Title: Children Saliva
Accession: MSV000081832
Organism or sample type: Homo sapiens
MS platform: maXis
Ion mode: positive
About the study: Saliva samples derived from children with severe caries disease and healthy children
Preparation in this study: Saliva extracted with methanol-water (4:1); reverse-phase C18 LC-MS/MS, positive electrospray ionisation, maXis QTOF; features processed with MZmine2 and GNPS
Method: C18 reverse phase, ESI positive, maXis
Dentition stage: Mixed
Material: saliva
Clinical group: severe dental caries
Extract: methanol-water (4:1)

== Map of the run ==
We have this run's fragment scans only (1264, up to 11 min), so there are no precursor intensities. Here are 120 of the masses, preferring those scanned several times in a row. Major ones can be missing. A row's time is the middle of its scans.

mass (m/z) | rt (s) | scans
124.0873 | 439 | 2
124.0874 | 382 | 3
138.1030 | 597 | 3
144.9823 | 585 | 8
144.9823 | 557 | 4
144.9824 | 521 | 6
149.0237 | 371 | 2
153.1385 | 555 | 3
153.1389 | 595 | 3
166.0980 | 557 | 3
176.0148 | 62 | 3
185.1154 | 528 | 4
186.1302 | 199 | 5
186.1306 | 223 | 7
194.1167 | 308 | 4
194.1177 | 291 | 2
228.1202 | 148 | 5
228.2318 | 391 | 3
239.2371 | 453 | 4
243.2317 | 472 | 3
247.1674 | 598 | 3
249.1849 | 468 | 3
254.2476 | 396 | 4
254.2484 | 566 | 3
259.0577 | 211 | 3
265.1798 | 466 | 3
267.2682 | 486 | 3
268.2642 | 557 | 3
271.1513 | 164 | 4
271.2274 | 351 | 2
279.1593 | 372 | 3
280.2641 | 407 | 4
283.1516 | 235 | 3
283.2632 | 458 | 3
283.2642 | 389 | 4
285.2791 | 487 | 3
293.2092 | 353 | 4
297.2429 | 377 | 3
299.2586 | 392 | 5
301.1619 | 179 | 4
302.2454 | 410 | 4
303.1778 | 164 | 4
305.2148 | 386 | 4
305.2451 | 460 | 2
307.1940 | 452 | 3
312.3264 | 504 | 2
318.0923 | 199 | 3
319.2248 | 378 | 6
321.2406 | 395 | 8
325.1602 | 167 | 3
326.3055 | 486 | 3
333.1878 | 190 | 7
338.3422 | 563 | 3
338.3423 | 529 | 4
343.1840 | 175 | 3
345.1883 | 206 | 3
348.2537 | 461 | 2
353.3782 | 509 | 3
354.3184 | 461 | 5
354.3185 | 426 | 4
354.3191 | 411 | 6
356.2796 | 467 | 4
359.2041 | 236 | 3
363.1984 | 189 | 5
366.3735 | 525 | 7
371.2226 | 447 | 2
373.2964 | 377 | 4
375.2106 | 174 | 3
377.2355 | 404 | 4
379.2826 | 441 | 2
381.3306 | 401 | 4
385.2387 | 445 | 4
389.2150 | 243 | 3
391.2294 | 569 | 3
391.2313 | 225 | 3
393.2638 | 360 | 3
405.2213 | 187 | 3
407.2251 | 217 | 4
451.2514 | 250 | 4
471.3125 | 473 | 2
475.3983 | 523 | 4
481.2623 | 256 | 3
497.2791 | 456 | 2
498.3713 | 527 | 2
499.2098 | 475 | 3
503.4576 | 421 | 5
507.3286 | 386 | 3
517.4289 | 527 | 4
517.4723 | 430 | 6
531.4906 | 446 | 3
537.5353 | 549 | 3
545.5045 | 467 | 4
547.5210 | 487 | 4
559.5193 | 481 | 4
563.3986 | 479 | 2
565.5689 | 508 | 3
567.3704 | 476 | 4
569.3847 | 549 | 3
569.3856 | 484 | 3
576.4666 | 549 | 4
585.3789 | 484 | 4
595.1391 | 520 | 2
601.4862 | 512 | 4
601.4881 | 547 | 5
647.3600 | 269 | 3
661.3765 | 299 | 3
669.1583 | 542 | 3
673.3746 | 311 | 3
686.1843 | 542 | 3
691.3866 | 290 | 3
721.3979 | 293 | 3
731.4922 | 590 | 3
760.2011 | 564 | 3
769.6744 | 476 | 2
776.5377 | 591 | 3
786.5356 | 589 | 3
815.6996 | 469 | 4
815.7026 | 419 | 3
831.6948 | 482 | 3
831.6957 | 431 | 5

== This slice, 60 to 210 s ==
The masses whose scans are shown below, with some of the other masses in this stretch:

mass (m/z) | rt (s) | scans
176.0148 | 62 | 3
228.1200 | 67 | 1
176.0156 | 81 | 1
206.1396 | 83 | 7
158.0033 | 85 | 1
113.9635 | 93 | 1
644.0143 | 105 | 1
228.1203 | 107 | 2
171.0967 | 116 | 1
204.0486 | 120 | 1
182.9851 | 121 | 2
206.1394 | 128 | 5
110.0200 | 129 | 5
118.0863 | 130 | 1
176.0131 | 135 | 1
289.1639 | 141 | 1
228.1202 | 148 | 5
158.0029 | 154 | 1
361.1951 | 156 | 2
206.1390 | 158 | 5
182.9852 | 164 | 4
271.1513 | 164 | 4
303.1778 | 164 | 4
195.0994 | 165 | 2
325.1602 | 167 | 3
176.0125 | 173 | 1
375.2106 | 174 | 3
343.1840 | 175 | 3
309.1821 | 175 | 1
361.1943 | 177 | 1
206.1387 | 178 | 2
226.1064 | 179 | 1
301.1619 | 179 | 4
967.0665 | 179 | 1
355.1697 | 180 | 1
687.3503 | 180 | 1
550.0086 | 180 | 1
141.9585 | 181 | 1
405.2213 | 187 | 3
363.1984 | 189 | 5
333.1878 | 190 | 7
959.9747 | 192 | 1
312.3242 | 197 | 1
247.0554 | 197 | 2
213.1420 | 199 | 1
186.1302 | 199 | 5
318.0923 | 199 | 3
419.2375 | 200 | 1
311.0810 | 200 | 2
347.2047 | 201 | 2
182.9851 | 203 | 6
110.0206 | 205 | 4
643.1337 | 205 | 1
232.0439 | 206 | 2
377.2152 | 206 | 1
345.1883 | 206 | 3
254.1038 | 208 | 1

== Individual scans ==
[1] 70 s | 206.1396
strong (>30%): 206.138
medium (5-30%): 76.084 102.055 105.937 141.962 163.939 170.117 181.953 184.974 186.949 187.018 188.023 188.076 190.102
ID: Ion formula probably C9H20NO4+. This scan alone may not settle the call.

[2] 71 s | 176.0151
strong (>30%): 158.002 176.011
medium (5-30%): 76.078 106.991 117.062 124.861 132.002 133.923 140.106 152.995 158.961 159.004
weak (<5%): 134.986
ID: Reads as inorganic or metal-containing ion. This scan alone may not settle the call.

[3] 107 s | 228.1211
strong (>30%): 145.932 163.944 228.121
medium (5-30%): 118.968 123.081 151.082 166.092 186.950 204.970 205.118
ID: Ion formula probably C9H19NNaO4+. This ion alone may not settle the call.

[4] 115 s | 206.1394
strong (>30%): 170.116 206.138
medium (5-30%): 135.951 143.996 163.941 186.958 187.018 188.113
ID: Ion formula probably C9H20NO4+.

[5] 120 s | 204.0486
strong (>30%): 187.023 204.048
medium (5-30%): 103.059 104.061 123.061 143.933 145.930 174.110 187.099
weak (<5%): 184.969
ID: Composition C8H11FNO2S+; not identified further. Class: Benzene and substituted derivatives. This scan alone may not settle the call.
Peaks:
204.048 C8H11FNO2S+ precursor
187.023 C8H8FO2S+ (NH3 lost)
123.061 C8H8F+ (H3NO2S lost)
104.061 C8H8+•

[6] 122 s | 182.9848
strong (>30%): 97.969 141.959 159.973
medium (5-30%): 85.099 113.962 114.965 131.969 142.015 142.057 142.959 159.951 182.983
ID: Reads as inorganic or metal-containing ion.

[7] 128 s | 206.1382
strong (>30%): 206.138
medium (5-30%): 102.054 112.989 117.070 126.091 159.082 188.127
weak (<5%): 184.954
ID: Ion formula probably C9H20NO4+.
Peaks:
206.138 C9H20NO4+ precursor
188.127 C9H18NO3+ (H2O lost)
126.091 C7H12NO+
117.070 C9H9+
102.054 C4H8NO2+
Structure candidates for C9H19NO4 [M+H]+, most likely first:
45% Dexpanthenol, CC(C)(CO)C(O)C(=O)NCCCO
55% not listed

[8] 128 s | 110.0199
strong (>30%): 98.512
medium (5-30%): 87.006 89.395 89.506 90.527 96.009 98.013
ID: Reads as inorganic or metal-containing ion. This scan alone may not settle the call.

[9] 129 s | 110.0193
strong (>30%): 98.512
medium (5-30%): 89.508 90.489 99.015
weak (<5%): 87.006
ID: Reads as inorganic or metal-containing ion. This scan alone may not settle the call.

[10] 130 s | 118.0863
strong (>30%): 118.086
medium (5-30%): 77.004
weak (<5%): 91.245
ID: Ion formula probably C5H12NO2+. This scan alone may not settle the call.

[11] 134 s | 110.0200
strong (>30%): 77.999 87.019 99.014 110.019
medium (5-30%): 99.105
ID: Reads as inorganic or metal-containing ion. This scan alone may not settle the call.

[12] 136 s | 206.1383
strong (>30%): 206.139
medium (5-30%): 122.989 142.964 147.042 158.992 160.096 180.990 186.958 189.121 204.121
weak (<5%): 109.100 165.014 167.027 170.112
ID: Ion formula probably C9H20NO4+. This scan alone may not settle the call.

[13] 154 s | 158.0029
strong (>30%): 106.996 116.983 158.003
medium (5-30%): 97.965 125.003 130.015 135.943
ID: Reads as inorganic or metal-containing ion. This scan alone may not settle the call.

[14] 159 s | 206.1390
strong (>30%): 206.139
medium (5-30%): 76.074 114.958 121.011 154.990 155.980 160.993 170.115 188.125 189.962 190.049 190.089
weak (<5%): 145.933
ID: Ion formula probably C9H20NO4+.

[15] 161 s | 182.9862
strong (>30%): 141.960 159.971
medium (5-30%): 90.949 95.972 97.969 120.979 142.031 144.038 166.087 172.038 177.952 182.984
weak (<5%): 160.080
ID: Reads as inorganic or metal-containing ion. This scan alone may not settle the call.

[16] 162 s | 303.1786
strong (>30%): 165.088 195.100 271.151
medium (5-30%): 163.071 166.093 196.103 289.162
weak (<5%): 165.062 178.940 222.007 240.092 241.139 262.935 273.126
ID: Composition C11H23N6O4+; not identified further.
Peaks:
289.162 C10H21N6O4+ (CH2 lost)
271.151 C10H19N6O3+ (CH4O lost)
195.100 C9H13N3O2+•
165.088 C6H9N6+
163.071 C5H11N2O4+

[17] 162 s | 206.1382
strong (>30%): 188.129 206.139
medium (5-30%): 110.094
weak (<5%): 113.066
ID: Composition C9H20NO4+; not identified further.
Peaks:
206.139 C9H20NO4+ precursor
188.129 C9H18NO3+ (H2O lost)
Structure candidates for C9H19NO4 [M+H]+, most likely first:
26% Dexpanthenol, CC(C)(CO)C(O)C(=O)NCCCO
13% 2-(hydroxymethyl)-6-propylpiperidine-3,4,5-triol, CCCC1NC(CO)C(O)C(O)C1O
6% 2-propylazepane-3,4,5,6-tetrol, CCCC1NCC(O)C(O)C(O)C1O
3% CCCC(O)C1NC(CO)C(O)C1O
52% not listed

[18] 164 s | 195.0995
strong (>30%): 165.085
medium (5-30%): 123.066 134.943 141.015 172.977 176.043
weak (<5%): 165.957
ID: Ion formula probably C9H16NaO3+. This scan alone may not settle the call.

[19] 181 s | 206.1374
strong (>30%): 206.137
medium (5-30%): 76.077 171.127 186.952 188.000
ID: Ion formula probably C9H20NO4+. This scan alone may not settle the call.

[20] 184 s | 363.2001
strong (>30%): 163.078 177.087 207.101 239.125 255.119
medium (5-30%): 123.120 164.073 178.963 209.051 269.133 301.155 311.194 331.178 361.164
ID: Ion formula probably C13H27N6O6+. This scan alone may not settle the call.

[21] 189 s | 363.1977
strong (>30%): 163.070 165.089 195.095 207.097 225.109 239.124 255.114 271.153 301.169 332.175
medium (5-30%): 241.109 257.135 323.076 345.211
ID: Ion formula probably C13H27N6O6+. This scan alone may not settle the call.
Peaks:
257.135 C9H17N6O3+
239.124 C8H19N2O6+
225.109 C7H17N2O6+
207.097 C7H15N2O5+
165.089 C6H9N6+

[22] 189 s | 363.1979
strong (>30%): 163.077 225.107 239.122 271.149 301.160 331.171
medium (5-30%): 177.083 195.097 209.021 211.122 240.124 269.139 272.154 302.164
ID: Ion C13H27N6O6+, likely [M+H]+ of C13H26N6O6; structure open.
Peaks:
331.171 C12H23N6O5+ (CH4O lost)
301.160 C11H21N6O4+ (C2H6O2 lost)
Structure candidates for C13H26N6O6 [M+H]+, most likely first:
51% COCN(CO)c1nc(N(CO)COC)nc(N(COC)COC)n1
8% COCN(COC)c1nc(N(CO)CO)nc(N(COC)COC)n1
41% not listed

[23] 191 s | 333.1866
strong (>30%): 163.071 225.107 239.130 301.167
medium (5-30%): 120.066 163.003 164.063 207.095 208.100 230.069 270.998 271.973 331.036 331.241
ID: Ion C12H25N6O5+, likely [M+H]+ of C12H24N6O5; structure open. This scan alone may not settle the call.
Peaks:
163.071 C5H11N2O4+
120.066 C4H10NO3+
Structure candidates for C12H24N6O5 [M+H]+, most likely first:
15% COCNc1nc(N(CO)COC)nc(N(COC)COC)n1
6% COCN(C)c1nc(N(CO)COC)nc(N(CO)COC)n1
3% CCN(CO)c1nc(N(CO)COC)nc(N(CO)COC)n1
3% COCN(COC)c1nc(NCO)nc(N(COC)COC)n1
73% not listed

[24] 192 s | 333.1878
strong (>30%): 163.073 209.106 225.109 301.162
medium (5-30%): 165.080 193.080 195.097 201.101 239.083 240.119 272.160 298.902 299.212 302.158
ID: Ion formula probably C12H25N6O5+. This scan alone may not settle the call.
Peaks:
301.162 C11H21N6O4+ (CH4O lost)
201.101 C10H11N5+•
195.097 C6H15N2O5+
163.073 C6H7N6+
Structure candidates for C12H24N6O5 [M+H]+, most likely first:
10% COCN(COC)c1nc(NCO)nc(N(COC)COC)n1
9% COCN(C)c1nc(N(CO)COC)nc(N(CO)COC)n1
7% COCNc1nc(N(CO)COC)nc(N(COC)COC)n1
3% CCN(CO)c1nc(N(CO)COC)nc(N(CO)COC)n1
71% not listed

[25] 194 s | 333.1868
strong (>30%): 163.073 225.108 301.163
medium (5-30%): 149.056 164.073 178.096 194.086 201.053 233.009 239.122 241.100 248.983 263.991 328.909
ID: [M+H]+ of C12H24N6O5; a weak lead is COCN(COC)c1nc(NCO)nc(N(COC)COC)n1 or something close to it. This scan alone may not settle the call.
Peaks:
301.163 C11H21N6O4+ (CH4O lost)
178.096 C9H12N3O+
163.073 C6H7N6+
Structure candidates for C12H24N6O5 [M+H]+, most likely first:
17% COCN(COC)c1nc(NCO)nc(N(COC)COC)n1
11% COCNc1nc(N(CO)COC)nc(N(COC)COC)n1
4% COCN(C)c1nc(N(CO)COC)nc(N(CO)COC)n1
68% not listed

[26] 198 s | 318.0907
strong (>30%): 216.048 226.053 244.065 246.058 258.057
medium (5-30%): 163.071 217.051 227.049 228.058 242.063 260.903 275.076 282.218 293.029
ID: Ranked ion formulas (unconfirmed): C15H16N3O3S+, score 0.81. The first would be C15H15N3O3S as [M+H]+. Under C15H16N3O3S+: assigned product ions: 258.057 C14H12NO2S+, 246.058 C13H12NO2S+, 242.063 C14H12NOS+, 228.058 C12H10N3S+, 227.049 C9H11N2O3S+, 226.053 C10H12NO3S+, 216.048 C12H10NOS+. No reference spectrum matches.

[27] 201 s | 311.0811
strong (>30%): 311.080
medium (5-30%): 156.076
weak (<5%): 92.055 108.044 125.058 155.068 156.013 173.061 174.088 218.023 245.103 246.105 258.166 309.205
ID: Likely Sulfadimethoxine, COc1cc(NS(=O)(=O)c2ccc(N)cc2)nc(OC)n1 (C12H14N4O4S, [M+H]+). Class: Benzene and substituted derivatives.
Peaks:
311.080 C12H15N4O4S+ precursor
245.103 C12H13N4O2+ (H2O2S lost)
218.023 C6H8N3O4S+ (C6H7N lost)
174.088 C6H12N3O3+
156.076 C6H10N3O2+
155.068 C6H9N3O2+•
108.044 C6H6NO+
Structure candidates for C12H14N4O4S [M+H]+, most likely first:
75% Sulfadimethoxine, COc1cc(NS(=O)(=O)c2ccc(N)cc2)nc(OC)n1
9% sulphamoprine, COc1cc(OC)nc(NS(=O)(=O)c2ccc(N)cc2)n1
5% Sulfadoxine, COc1ncnc(NS(=O)(=O)c2ccc(N)cc2)c1OC
11% not listed

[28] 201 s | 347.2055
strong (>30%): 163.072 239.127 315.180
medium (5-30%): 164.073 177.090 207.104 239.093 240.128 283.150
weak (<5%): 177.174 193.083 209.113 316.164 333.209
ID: Tentatively COCNc1nc(N(COC)COC)nc(N(COC)COC)n1 (C13H26N6O5, [M+H]+). Class: Triazines.
Peaks:
283.150 C11H19N6O3+
239.127 C11H17N3O3+•
Structure candidates for C13H26N6O5 [M+H]+, most likely first:
67% COCNc1nc(N(COC)COC)nc(N(COC)COC)n1
33% not listed

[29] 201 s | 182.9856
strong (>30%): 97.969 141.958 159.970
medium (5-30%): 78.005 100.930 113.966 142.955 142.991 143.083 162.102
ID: Reads as inorganic or metal-containing ion.

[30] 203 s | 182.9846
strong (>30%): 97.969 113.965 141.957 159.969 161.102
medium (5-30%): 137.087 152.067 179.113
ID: Reads as inorganic or metal-containing ion.

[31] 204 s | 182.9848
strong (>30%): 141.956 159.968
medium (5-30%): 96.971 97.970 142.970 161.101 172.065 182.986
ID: Reads as inorganic or metal-containing ion.

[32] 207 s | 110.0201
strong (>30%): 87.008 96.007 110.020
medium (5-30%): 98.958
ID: Reads as inorganic or metal-containing ion. This scan alone may not settle the call.

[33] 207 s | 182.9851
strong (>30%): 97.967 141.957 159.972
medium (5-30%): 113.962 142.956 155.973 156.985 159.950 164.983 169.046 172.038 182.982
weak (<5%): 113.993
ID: Probably not a sample metabolite as such: iron adduct ion, FeC5H7N2O2+.

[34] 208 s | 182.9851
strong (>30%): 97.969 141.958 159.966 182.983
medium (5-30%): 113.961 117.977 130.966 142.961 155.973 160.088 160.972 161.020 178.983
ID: Reads as inorganic or metal-containing ion.

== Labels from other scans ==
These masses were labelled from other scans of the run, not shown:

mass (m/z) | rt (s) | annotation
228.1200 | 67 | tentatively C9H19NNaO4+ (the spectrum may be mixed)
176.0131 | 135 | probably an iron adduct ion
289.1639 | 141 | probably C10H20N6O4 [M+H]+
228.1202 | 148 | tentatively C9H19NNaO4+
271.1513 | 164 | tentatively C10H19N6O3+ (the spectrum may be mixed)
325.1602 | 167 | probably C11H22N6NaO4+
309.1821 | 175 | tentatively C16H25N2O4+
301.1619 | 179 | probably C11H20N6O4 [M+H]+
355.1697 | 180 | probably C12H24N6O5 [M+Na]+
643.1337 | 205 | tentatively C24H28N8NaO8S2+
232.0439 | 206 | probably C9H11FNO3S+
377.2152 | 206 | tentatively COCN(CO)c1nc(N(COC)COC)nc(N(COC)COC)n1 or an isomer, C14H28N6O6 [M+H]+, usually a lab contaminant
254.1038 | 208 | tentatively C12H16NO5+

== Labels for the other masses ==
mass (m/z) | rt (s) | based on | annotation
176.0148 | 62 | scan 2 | probably an inorganic or metal-containing ion
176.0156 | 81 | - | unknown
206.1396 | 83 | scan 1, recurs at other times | tentatively C9H20NO4+ (perhaps background, or a peak's tail)
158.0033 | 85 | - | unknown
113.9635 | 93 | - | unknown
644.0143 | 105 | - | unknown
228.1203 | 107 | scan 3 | tentatively C9H19NNaO4+
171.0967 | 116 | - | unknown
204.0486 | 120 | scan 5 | probably C8H11FNO2S+
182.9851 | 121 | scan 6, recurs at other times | probably an inorganic or metal-containing ion (perhaps background, or a peak's tail)
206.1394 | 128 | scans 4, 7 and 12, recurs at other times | tentatively C9H20NO4+ (perhaps background, or a peak's tail)
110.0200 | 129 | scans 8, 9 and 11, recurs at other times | probably an inorganic or metal-containing ion (perhaps background, or a peak's tail)
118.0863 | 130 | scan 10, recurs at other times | tentatively C5H12NO2+ (perhaps background, or a peak's tail)
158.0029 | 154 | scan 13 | probably an inorganic or metal-containing ion
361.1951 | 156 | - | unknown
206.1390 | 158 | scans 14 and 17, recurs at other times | tentatively C9H20NO4+ (perhaps background, or a peak's tail)
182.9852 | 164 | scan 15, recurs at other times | probably an inorganic or metal-containing ion (perhaps background, or a peak's tail)
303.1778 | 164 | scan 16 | C11H23N6O4+
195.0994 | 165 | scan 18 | tentatively C9H16NaO3+
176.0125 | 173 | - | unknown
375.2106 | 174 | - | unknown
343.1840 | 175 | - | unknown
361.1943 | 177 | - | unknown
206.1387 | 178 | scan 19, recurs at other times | tentatively C9H20NO4+ (perhaps background, or a peak's tail)
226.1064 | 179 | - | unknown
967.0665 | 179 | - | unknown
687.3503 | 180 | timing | probably [2M+Na]+ of the molecule that gives 355.1697 (C12H24N6O5)
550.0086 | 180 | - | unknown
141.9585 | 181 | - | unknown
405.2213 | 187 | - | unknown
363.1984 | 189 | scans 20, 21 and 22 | probably C13H26N6O6 [M+H]+
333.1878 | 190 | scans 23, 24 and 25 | tentatively COCN(COC)c1nc(NCO)nc(N(COC)COC)n1 or an isomer, C12H24N6O5 [M+H]+, usually a lab contaminant
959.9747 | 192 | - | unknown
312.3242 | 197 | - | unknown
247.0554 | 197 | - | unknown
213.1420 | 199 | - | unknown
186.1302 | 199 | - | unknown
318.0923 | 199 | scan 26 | unknown
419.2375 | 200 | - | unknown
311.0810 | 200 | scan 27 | likely Sulfadimethoxine, C12H14N4O4S [M+H]+, often an added standard
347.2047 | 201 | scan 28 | tentatively COCNc1nc(N(COC)COC)nc(N(COC)COC)n1, C13H26N6O5 [M+H]+, usually a lab contaminant
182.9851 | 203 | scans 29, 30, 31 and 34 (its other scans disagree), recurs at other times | probably an inorganic or metal-containing ion (perhaps background, or a peak's tail)
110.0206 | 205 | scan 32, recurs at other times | probably an inorganic or metal-containing ion (perhaps background, or a peak's tail)
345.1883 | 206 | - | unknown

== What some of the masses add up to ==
- At 180 s, 2 masses probably come from one molecule, C12H24N6O5: 355.1697 [M+Na]+ and 687.3503 [2M+Na]+.